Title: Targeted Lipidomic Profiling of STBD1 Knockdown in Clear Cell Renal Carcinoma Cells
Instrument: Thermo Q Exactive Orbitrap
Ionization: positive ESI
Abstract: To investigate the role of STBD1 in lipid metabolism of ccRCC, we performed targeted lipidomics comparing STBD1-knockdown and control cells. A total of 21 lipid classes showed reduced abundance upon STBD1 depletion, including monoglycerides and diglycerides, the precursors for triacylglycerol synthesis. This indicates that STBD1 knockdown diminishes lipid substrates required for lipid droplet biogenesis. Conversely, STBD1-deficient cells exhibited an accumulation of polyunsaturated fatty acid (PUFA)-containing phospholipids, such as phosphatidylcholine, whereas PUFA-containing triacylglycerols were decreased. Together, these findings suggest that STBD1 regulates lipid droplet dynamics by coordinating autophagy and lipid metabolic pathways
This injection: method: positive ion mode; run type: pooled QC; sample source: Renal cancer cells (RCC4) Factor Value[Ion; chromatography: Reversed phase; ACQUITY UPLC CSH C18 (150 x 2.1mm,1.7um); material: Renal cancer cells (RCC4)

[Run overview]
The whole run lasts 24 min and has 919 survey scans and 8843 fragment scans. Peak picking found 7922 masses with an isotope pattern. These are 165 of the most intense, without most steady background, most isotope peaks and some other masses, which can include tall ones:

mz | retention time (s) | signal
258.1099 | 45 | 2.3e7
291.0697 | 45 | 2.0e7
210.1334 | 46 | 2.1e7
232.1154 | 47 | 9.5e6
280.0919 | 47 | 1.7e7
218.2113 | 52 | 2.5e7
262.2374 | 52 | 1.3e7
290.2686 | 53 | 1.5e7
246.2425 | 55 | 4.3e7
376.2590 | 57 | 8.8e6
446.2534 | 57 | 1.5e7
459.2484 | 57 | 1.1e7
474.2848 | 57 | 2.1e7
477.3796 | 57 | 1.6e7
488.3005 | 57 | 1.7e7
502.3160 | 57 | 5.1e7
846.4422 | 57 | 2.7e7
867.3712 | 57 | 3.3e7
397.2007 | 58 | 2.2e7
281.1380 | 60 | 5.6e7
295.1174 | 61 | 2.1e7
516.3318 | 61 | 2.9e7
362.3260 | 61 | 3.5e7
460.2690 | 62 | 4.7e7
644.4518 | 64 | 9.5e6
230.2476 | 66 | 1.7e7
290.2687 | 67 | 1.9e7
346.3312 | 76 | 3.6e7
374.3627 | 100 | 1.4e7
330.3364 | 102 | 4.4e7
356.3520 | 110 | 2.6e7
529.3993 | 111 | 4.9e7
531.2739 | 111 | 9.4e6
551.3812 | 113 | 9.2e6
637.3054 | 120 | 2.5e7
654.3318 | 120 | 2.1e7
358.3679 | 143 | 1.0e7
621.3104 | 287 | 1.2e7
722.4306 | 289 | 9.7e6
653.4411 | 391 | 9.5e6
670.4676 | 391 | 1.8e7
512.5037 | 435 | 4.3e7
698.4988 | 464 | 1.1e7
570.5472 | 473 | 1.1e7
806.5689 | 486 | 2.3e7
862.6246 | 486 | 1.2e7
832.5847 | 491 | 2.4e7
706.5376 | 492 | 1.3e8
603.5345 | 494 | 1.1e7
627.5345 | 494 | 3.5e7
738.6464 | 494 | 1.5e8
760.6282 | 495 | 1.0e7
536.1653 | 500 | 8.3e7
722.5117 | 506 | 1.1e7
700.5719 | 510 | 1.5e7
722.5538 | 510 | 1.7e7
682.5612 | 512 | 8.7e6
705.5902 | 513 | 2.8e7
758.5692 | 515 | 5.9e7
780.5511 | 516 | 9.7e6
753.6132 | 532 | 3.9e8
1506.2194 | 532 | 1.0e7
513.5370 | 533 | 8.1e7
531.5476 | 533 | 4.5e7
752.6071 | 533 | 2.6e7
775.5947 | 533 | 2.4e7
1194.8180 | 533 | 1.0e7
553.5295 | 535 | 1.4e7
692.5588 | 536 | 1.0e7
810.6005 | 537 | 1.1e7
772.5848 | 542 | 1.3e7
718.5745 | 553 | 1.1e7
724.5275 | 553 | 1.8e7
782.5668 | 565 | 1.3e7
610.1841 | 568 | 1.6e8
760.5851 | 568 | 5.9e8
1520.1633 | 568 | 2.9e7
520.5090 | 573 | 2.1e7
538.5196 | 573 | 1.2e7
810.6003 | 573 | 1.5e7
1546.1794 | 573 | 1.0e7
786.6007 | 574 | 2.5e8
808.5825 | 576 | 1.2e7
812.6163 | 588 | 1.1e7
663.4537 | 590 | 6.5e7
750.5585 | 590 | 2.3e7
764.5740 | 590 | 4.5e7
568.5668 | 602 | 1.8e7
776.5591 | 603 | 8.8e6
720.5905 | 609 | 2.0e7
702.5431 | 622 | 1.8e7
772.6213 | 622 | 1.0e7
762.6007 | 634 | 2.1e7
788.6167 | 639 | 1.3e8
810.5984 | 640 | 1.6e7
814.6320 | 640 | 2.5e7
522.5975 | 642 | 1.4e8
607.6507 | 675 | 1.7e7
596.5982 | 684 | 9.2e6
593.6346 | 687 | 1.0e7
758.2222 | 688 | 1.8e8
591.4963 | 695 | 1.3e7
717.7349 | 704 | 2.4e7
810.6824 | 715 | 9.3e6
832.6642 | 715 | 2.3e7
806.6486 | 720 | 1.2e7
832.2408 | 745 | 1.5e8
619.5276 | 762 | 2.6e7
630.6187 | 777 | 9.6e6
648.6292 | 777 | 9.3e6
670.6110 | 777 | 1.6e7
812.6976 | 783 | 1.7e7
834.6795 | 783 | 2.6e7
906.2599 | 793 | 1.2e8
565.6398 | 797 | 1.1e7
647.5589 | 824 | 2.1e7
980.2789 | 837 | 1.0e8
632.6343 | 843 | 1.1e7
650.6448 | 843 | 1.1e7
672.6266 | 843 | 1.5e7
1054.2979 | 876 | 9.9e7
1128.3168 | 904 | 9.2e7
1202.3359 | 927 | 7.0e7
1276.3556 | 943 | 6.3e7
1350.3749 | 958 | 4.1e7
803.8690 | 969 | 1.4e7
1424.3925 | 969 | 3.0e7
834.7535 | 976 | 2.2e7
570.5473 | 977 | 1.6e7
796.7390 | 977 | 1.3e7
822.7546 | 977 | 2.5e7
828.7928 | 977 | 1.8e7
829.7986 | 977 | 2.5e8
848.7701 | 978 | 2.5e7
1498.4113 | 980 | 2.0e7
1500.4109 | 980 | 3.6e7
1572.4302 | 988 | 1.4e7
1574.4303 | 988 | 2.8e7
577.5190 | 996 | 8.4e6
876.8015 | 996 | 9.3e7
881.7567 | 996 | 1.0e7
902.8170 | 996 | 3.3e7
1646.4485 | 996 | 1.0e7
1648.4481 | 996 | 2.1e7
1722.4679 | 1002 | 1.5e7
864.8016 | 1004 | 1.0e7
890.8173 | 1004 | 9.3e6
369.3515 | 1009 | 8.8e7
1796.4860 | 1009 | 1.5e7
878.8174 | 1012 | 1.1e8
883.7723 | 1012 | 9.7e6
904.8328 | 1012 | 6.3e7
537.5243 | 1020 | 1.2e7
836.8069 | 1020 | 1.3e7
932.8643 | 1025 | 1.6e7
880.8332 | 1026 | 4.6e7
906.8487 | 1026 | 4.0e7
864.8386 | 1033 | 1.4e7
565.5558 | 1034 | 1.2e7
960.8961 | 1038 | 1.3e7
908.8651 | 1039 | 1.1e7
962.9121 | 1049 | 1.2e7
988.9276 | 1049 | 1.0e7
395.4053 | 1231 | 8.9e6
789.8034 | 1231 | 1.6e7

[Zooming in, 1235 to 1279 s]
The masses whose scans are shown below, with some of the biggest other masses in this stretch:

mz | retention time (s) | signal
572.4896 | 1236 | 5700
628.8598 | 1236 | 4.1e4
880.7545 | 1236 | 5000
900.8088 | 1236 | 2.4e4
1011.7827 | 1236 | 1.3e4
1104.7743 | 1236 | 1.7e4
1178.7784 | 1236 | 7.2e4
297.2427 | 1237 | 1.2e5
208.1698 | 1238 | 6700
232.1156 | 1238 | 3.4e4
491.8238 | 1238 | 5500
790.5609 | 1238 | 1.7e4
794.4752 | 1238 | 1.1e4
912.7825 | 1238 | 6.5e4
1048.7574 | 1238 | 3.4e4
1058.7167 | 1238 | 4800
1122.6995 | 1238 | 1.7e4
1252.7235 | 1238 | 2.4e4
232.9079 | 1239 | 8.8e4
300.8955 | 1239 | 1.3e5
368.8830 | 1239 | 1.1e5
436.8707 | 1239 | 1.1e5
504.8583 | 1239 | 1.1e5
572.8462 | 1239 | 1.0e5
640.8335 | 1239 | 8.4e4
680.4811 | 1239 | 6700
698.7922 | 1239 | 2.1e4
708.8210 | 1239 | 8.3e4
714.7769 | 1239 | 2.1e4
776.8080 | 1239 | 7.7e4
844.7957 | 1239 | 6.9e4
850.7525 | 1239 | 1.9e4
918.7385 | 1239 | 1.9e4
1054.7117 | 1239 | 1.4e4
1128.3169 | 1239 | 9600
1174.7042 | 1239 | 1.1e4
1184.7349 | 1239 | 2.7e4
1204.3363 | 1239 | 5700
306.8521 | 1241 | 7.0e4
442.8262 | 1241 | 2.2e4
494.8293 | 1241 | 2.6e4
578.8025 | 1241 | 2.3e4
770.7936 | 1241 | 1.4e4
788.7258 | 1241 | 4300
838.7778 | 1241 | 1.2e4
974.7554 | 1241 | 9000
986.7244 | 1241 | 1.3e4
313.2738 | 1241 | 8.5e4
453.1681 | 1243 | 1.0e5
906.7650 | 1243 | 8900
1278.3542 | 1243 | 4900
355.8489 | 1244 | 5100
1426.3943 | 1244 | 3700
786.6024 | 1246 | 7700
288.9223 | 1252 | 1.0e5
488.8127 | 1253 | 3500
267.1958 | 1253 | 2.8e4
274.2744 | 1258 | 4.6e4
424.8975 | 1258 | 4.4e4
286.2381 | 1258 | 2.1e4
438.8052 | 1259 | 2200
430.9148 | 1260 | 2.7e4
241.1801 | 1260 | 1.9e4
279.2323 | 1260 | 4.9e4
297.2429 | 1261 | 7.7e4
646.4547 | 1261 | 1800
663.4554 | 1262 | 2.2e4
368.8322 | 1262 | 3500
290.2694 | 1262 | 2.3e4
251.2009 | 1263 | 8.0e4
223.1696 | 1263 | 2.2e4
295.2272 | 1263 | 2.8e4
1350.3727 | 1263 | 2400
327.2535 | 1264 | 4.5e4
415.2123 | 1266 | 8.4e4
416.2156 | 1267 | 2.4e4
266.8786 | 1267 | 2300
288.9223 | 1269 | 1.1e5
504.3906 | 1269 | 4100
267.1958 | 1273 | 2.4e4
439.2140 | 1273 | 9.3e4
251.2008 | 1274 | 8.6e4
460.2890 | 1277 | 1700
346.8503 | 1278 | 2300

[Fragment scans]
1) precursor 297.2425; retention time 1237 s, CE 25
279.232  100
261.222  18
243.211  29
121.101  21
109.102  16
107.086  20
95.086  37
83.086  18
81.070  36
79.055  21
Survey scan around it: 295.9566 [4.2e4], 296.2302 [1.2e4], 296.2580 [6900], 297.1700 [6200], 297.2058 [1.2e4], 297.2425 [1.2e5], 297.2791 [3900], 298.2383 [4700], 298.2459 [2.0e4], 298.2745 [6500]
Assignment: The ion is C18H33O3+. Estimated probability 1.00.
Assigned peaks:
  79.055 C6H7+
  81.070 C6H9+
  83.086 C6H11+
  95.086 C7H11+
  107.086 C8H11+
  109.102 C8H13+
  121.101 C9H13+
  243.211 C18H27+
  261.222 C18H29O+
  279.232 C18H31O2+

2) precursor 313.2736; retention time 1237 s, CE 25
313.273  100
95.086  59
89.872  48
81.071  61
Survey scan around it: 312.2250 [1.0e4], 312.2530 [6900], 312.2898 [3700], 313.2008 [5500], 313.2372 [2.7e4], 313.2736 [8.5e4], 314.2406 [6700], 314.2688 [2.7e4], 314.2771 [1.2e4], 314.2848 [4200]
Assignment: The ion is C19H37O3+. Estimated probability 1.00.
Assigned peaks:
  81.071 C6H9+
  95.086 C7H11+
  313.273 precursor

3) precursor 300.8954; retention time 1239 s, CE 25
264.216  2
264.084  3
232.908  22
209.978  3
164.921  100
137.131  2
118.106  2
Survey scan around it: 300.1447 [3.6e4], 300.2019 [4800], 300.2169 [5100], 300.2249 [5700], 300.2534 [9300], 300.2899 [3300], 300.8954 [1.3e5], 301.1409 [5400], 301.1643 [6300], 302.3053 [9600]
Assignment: Reads as inorganic or metal-containing ion. Estimated probability 0.65.

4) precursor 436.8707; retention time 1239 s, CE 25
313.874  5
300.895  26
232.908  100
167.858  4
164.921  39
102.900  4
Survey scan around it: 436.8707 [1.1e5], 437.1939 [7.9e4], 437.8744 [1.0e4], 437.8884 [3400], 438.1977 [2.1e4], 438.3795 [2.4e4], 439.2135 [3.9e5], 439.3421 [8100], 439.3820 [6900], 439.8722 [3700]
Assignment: Reads as inorganic or metal-containing ion. Estimated probability 0.80.

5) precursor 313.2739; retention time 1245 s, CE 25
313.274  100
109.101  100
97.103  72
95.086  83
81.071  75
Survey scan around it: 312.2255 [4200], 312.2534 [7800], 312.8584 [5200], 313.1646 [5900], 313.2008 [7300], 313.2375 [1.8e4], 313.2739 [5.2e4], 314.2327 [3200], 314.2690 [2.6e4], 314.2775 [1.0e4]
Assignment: The ion is C19H37O3+. Estimated probability 1.00.
Assigned peaks:
  81.071 C6H9+
  95.086 C7H11+
  109.101 C8H13+
  313.274 precursor
Ranked candidates for C19H38O4 [M+H-H2O]+:
  2,4-dihydroxyheptadecyl acetate, CCCCCCCCCCCCCC(O)CC(O)COC(C)=O 25%
  other 75%

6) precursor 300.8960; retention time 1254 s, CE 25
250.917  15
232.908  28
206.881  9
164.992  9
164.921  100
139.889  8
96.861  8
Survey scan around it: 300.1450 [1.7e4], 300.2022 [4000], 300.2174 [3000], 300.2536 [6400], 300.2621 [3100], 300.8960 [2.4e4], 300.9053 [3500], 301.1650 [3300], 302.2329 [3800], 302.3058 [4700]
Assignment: Reads as inorganic or metal-containing ion. Estimated probability 0.80.

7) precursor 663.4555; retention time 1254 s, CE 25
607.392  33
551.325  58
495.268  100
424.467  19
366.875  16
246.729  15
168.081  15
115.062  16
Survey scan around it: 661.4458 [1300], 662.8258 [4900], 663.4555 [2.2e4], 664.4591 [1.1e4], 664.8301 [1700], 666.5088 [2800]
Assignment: Best ion formula, uncertain: C42H64O4P+. This scan alone may not settle the call.

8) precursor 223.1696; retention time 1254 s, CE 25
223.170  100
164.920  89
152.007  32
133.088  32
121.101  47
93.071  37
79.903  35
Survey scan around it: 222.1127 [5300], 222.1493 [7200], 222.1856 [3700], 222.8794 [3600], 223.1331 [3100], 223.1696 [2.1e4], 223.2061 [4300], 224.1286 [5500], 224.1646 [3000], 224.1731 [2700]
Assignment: Best ion formula, uncertain: C14H23O2+. This scan alone may not settle the call. The spectrum may be mixed.

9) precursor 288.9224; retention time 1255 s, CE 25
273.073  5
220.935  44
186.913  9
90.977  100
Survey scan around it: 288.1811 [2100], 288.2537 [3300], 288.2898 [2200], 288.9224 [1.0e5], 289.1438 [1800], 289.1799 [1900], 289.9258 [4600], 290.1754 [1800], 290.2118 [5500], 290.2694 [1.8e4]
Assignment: Reads as inorganic or metal-containing ion. Estimated probability 0.65.

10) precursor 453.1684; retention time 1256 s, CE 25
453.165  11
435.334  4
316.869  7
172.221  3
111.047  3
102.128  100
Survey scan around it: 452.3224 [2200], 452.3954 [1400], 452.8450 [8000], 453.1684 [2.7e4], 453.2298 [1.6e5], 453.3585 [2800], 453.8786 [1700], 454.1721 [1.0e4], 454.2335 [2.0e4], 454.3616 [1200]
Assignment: Fragments with one fitting formula: 102.128 C6H16N+. Formula candidates: C21H29N2O7S+, score 0.10. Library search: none. The spectrum may be mixed.

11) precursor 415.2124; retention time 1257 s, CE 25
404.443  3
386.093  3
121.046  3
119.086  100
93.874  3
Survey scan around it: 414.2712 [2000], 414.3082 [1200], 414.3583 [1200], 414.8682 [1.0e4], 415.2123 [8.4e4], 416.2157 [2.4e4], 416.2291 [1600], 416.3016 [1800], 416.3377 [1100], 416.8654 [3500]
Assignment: Best ion formula, uncertain: C24H31O6+. This scan alone may not settle the call. Estimated probability 0.87.
Assigned peaks:
  119.086 C9H11+
Ranked candidates:
  Schizandrin, COc1cc2c(c(OC)c1OC)-c1c(cc(OC)c(OC)c1OC)CC(C)(O)C(C)C2 as [M+H-H2O]+ 12%
  Dimethyldibenzylidene sorbitol, Cc1ccc(C2OC3COC(c4ccc(C)c(C)c4)OC3C(C(O)CO)O2)cc1C as [M+H]+ 6%
  CCc1ccc(C2OC3COC(c4ccc(CC)cc4)OC3C(C(O)CO)O2)cc1 as [M+H]+ 4%
  other 78%

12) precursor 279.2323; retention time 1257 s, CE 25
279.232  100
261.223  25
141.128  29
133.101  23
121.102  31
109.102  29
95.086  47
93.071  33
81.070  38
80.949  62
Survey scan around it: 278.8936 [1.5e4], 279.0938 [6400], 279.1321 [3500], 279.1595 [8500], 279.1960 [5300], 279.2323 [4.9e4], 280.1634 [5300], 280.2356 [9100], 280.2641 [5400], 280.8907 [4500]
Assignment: The ion is C18H31O2+. Estimated probability 0.95.
Assigned peaks:
  81.070 C6H9+
  93.071 C7H9+
  95.086 C7H11+
  109.102 C8H13+
  121.102 C9H13+
  133.101 C10H13+
  141.128 C9H17O+
  261.223 C18H29O+
  279.232 precursor

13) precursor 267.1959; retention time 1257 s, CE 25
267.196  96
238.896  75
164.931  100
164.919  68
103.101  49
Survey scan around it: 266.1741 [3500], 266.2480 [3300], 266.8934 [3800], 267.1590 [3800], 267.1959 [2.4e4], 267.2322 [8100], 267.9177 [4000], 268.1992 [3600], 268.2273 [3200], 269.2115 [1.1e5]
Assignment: Best ion formula, uncertain: C16H27O3+. This scan alone may not settle the call. Some main peaks are unassigned, so the spectrum may be mixed.

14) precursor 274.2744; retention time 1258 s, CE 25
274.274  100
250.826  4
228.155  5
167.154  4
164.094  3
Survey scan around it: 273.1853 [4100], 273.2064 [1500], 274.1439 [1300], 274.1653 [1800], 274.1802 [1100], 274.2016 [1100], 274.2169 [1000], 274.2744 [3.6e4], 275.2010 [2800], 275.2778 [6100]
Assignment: Best ion formula, uncertain: C16H36NO2+.

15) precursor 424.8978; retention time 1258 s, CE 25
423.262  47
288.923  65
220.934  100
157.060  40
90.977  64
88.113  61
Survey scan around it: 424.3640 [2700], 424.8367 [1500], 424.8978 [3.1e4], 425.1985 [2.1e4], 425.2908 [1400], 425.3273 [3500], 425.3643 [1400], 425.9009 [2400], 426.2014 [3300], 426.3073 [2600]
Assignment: Reads as inorganic or metal-containing ion. Estimated probability 0.80.

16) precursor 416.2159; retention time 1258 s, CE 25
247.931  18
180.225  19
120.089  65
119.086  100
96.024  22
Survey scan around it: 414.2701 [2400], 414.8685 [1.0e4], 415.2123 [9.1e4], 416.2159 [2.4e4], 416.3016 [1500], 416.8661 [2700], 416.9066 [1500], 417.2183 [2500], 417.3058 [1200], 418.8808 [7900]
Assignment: Best ion formula, uncertain: C24H31O6+. What was isolated is the M+1 isotope of that ion.

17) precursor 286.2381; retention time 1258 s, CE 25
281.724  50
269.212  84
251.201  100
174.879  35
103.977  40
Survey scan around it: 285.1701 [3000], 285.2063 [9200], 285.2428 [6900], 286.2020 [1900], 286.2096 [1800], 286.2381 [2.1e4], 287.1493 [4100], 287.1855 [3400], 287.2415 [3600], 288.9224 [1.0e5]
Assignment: The ion is C16H32NO3+. Estimated probability 0.93.
Assigned peaks:
  251.201 C16H27O2+
  269.212 C16H29O3+
Ranked candidates for C16H28O3 [M+NH4]+:
  3-oxo-2-pentyl-cyclopentanehexanoic acid, CCCCCC1C(=O)CCC1CCCCCC(=O)O 12%
  other 88%

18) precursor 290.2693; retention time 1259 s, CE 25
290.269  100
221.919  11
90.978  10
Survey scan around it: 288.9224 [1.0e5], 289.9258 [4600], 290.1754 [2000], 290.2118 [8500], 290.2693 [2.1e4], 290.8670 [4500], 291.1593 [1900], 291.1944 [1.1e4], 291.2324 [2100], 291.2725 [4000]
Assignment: Best ion formula, uncertain: C16H36NO3+. This scan alone may not settle the call.

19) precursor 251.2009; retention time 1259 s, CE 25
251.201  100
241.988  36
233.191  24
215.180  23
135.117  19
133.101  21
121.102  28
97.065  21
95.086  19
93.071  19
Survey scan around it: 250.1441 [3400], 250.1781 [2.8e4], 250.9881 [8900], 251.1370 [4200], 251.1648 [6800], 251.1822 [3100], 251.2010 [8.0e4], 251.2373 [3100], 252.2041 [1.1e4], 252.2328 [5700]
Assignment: The ion is C16H27O2+. Estimated probability 0.91.
Assigned peaks:
  93.071 C7H9+
  95.086 C7H11+
  97.065 C6H9O+
  121.102 C9H13+
  133.101 C10H13+
  135.117 C10H15+
  215.180 C16H23+
  233.191 C16H25O+
  251.201 precursor

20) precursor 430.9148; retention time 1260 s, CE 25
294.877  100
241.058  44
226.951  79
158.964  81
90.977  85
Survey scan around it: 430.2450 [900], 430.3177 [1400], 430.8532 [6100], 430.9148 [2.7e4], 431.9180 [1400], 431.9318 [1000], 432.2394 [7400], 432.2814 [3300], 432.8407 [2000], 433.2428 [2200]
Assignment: Reads as salt cluster ion. Estimated probability 0.65.

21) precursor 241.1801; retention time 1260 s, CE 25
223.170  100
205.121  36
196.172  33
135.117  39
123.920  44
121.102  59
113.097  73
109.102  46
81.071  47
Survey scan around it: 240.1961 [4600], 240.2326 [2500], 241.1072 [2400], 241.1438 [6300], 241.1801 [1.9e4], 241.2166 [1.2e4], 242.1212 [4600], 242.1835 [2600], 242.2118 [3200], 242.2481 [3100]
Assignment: The ion is C14H25O3+. Estimated probability 0.97.
Assigned peaks:
  81.071 C6H9+
  109.102 C8H13+
  113.097 C7H13O+
  121.102 C9H13+
  135.117 C10H15+
  223.170 C14H23O2+

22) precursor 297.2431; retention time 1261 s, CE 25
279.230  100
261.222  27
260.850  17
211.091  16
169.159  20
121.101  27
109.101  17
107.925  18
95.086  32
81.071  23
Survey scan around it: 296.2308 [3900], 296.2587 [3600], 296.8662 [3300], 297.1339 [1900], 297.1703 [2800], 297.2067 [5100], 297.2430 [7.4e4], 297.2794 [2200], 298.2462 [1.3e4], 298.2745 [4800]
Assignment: The ion is C18H33O3+.

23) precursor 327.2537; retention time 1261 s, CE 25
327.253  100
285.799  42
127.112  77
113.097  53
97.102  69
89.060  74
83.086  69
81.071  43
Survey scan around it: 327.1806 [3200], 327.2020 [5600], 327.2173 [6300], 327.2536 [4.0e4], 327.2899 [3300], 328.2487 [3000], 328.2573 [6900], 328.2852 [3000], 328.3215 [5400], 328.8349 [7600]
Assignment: The ion is C19H35O4+. This scan alone may not settle the call. Estimated probability 0.96.
Assigned peaks:
  81.071 C6H9+
  83.086 C6H11+
  97.102 C7H13+
  113.097 C7H13O+
  127.112 C8H15O+
  327.253 precursor

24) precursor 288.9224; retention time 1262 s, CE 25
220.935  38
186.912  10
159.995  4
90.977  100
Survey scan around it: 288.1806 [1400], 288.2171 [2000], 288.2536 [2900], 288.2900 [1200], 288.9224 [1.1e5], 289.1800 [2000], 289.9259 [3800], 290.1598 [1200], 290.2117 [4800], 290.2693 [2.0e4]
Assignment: Reads as inorganic or metal-containing ion. Estimated probability 0.65.

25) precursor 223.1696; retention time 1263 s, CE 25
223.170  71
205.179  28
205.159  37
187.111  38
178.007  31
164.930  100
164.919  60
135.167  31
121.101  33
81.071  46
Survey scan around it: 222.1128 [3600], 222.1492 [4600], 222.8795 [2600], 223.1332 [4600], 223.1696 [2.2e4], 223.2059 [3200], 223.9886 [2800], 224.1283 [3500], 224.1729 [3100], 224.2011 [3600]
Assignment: Best ion formula, uncertain: C14H23O2+. This scan alone may not settle the call. Some main peaks are unassigned, so the spectrum may be mixed.

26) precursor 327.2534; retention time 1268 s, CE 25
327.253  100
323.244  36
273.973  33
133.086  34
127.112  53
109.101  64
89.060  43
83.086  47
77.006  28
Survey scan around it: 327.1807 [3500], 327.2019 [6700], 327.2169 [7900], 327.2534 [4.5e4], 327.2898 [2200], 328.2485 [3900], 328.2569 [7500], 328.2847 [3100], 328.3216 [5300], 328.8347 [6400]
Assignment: The ion is C19H35O4+. Estimated probability 0.99.
Assigned peaks:
  83.086 C6H11+
  109.101 C8H13+
  127.112 C8H15O+
  327.253 precursor

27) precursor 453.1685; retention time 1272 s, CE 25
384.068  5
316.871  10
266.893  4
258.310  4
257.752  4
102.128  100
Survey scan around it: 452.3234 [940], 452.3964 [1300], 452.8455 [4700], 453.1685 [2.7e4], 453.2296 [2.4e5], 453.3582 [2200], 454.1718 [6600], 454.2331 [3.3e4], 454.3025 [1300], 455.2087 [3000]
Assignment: Fragments with one fitting formula: 102.128 C6H16N+. Formula candidates: C21H29N2O7S+, score 0.23. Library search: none. The spectrum may be mixed.

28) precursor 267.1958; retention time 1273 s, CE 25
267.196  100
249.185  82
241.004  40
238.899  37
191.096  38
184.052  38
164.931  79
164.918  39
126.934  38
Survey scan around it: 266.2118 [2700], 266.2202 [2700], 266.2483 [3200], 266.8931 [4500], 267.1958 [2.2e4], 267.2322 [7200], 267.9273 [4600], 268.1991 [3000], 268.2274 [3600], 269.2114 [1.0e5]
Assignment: Best ion formula, uncertain: C16H27O3+. This scan alone may not settle the call. Some main peaks are unassigned, so the spectrum may be mixed.

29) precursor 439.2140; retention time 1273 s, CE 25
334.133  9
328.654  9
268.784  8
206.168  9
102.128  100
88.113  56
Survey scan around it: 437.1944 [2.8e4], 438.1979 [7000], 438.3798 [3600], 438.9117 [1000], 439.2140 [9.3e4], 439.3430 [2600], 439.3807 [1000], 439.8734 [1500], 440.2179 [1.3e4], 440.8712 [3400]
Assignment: Fragments with one fitting formula: 102.128 C6H16N+, 88.113 C5H14N+. Formula: undetermined. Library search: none.

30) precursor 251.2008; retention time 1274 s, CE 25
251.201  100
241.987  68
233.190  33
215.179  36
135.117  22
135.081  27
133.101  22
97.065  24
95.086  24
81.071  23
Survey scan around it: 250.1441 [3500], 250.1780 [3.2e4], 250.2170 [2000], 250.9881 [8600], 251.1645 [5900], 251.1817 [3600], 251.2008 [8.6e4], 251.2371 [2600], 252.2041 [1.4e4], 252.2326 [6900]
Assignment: The ion is C16H27O2+. Estimated probability 0.91.
Assigned peaks:
  81.071 C6H9+
  95.086 C7H11+
  97.065 C6H9O+
  133.101 C10H13+
  135.081 C9H11O+
  135.117 C10H15+
  215.179 C16H23+
  233.190 C16H25O+
  251.201 precursor

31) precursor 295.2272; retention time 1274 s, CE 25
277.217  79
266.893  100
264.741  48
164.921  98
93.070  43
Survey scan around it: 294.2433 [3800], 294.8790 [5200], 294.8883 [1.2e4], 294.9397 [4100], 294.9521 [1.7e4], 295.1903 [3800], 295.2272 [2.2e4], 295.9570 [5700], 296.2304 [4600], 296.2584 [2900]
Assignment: Best ion formula, uncertain: C18H31O3+. Some main peaks are unassigned, so the spectrum may be mixed. The spectrum may be mixed.

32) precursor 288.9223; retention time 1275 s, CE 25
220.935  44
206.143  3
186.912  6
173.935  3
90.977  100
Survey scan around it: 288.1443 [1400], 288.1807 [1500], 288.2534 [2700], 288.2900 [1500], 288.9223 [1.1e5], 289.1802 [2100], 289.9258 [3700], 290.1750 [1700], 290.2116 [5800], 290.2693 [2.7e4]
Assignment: Reads as inorganic or metal-containing ion. Estimated probability 0.65.

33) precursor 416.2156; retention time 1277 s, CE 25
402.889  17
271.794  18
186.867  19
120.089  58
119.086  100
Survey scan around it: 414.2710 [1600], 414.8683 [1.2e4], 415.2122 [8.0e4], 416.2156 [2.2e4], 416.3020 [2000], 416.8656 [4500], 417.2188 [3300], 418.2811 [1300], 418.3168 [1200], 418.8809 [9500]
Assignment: Best ion formula, uncertain: C24H31O6+. What was isolated is the M+1 isotope of that ion.

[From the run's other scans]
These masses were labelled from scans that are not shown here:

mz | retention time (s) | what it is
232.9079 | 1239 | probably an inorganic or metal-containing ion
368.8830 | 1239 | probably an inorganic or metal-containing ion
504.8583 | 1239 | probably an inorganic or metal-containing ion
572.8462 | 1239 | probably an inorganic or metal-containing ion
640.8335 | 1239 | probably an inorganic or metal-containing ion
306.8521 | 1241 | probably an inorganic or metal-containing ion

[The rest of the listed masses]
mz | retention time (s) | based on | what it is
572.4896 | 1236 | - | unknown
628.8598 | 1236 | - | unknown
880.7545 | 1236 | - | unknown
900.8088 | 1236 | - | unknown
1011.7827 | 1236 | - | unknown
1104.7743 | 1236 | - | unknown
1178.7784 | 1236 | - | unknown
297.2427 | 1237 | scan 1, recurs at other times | C18H33O3+ (perhaps background, or a peak's tail)
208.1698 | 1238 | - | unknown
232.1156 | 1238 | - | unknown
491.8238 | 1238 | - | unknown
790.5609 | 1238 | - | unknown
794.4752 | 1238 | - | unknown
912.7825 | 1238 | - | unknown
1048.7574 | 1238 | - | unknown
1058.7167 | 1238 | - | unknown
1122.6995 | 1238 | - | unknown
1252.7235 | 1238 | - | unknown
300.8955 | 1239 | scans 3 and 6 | probably an inorganic or metal-containing ion
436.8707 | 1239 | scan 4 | probably an inorganic or metal-containing ion
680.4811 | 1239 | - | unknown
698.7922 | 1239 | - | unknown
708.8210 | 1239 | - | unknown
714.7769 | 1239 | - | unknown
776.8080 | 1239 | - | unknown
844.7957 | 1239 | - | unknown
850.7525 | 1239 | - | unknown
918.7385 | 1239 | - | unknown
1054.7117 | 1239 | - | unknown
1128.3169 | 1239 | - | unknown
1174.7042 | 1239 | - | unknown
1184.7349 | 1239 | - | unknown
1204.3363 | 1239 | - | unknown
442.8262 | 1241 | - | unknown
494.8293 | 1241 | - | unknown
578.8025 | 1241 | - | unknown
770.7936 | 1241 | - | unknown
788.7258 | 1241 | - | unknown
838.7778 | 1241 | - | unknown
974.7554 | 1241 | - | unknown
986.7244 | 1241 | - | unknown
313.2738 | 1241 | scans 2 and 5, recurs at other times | C19H37O3+ (perhaps background, or a peak's tail)
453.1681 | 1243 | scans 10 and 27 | unknown
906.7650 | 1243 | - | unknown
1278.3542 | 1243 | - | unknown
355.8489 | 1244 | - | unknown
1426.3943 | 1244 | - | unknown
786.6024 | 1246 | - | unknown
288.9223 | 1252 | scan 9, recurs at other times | probably an inorganic or metal-containing ion (perhaps background, or a peak's tail)
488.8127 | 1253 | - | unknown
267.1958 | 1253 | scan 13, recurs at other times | tentatively C16H27O3+ (the spectrum may be mixed) (perhaps background, or a peak's tail)
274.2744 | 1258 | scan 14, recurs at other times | tentatively C16H36NO2+ (perhaps background, or a peak's tail)
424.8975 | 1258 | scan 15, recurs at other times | probably an inorganic or metal-containing ion (perhaps background, or a peak's tail)
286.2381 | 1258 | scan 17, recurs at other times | C16H32NO3+ (perhaps background, or a peak's tail)
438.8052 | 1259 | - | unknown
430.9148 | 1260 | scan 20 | probably a salt cluster ion
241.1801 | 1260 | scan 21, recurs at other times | C14H25O3+ (perhaps background, or a peak's tail)
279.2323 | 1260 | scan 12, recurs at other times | C18H31O2+ (perhaps background, or a peak's tail)
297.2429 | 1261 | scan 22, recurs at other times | probably C18H33O3+ (perhaps background, or a peak's tail)
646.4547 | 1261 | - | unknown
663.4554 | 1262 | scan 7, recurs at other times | tentatively C42H64O4P+ (perhaps background, or a peak's tail)
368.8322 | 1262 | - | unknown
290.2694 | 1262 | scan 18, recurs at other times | tentatively C16H36NO3+ (perhaps background, or a peak's tail)
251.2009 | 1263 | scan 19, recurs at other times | C16H27O2+ (perhaps background, or a peak's tail)
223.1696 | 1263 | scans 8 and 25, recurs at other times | tentatively C14H23O2+ (the spectrum may be mixed) (perhaps background, or a peak's tail)
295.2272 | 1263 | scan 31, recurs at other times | tentatively C18H31O3+ (the spectrum may be mixed) (perhaps background, or a peak's tail)
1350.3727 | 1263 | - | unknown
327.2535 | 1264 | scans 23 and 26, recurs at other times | probably C19H35O4+ (perhaps background, or a peak's tail)
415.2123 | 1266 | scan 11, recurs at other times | tentatively C24H31O6+ (perhaps background, or a peak's tail)
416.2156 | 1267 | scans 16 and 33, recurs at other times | perhaps an isotope peak of C24H31O6+ (perhaps background, or a peak's tail)
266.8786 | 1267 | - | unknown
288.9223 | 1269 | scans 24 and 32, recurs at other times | probably an inorganic or metal-containing ion (perhaps background, or a peak's tail)
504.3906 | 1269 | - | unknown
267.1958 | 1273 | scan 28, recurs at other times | tentatively C16H27O3+ (the spectrum may be mixed) (perhaps background, or a peak's tail)
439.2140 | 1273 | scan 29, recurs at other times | unknown (perhaps background, or a peak's tail)
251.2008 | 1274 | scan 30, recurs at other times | C16H27O2+ (perhaps background, or a peak's tail)
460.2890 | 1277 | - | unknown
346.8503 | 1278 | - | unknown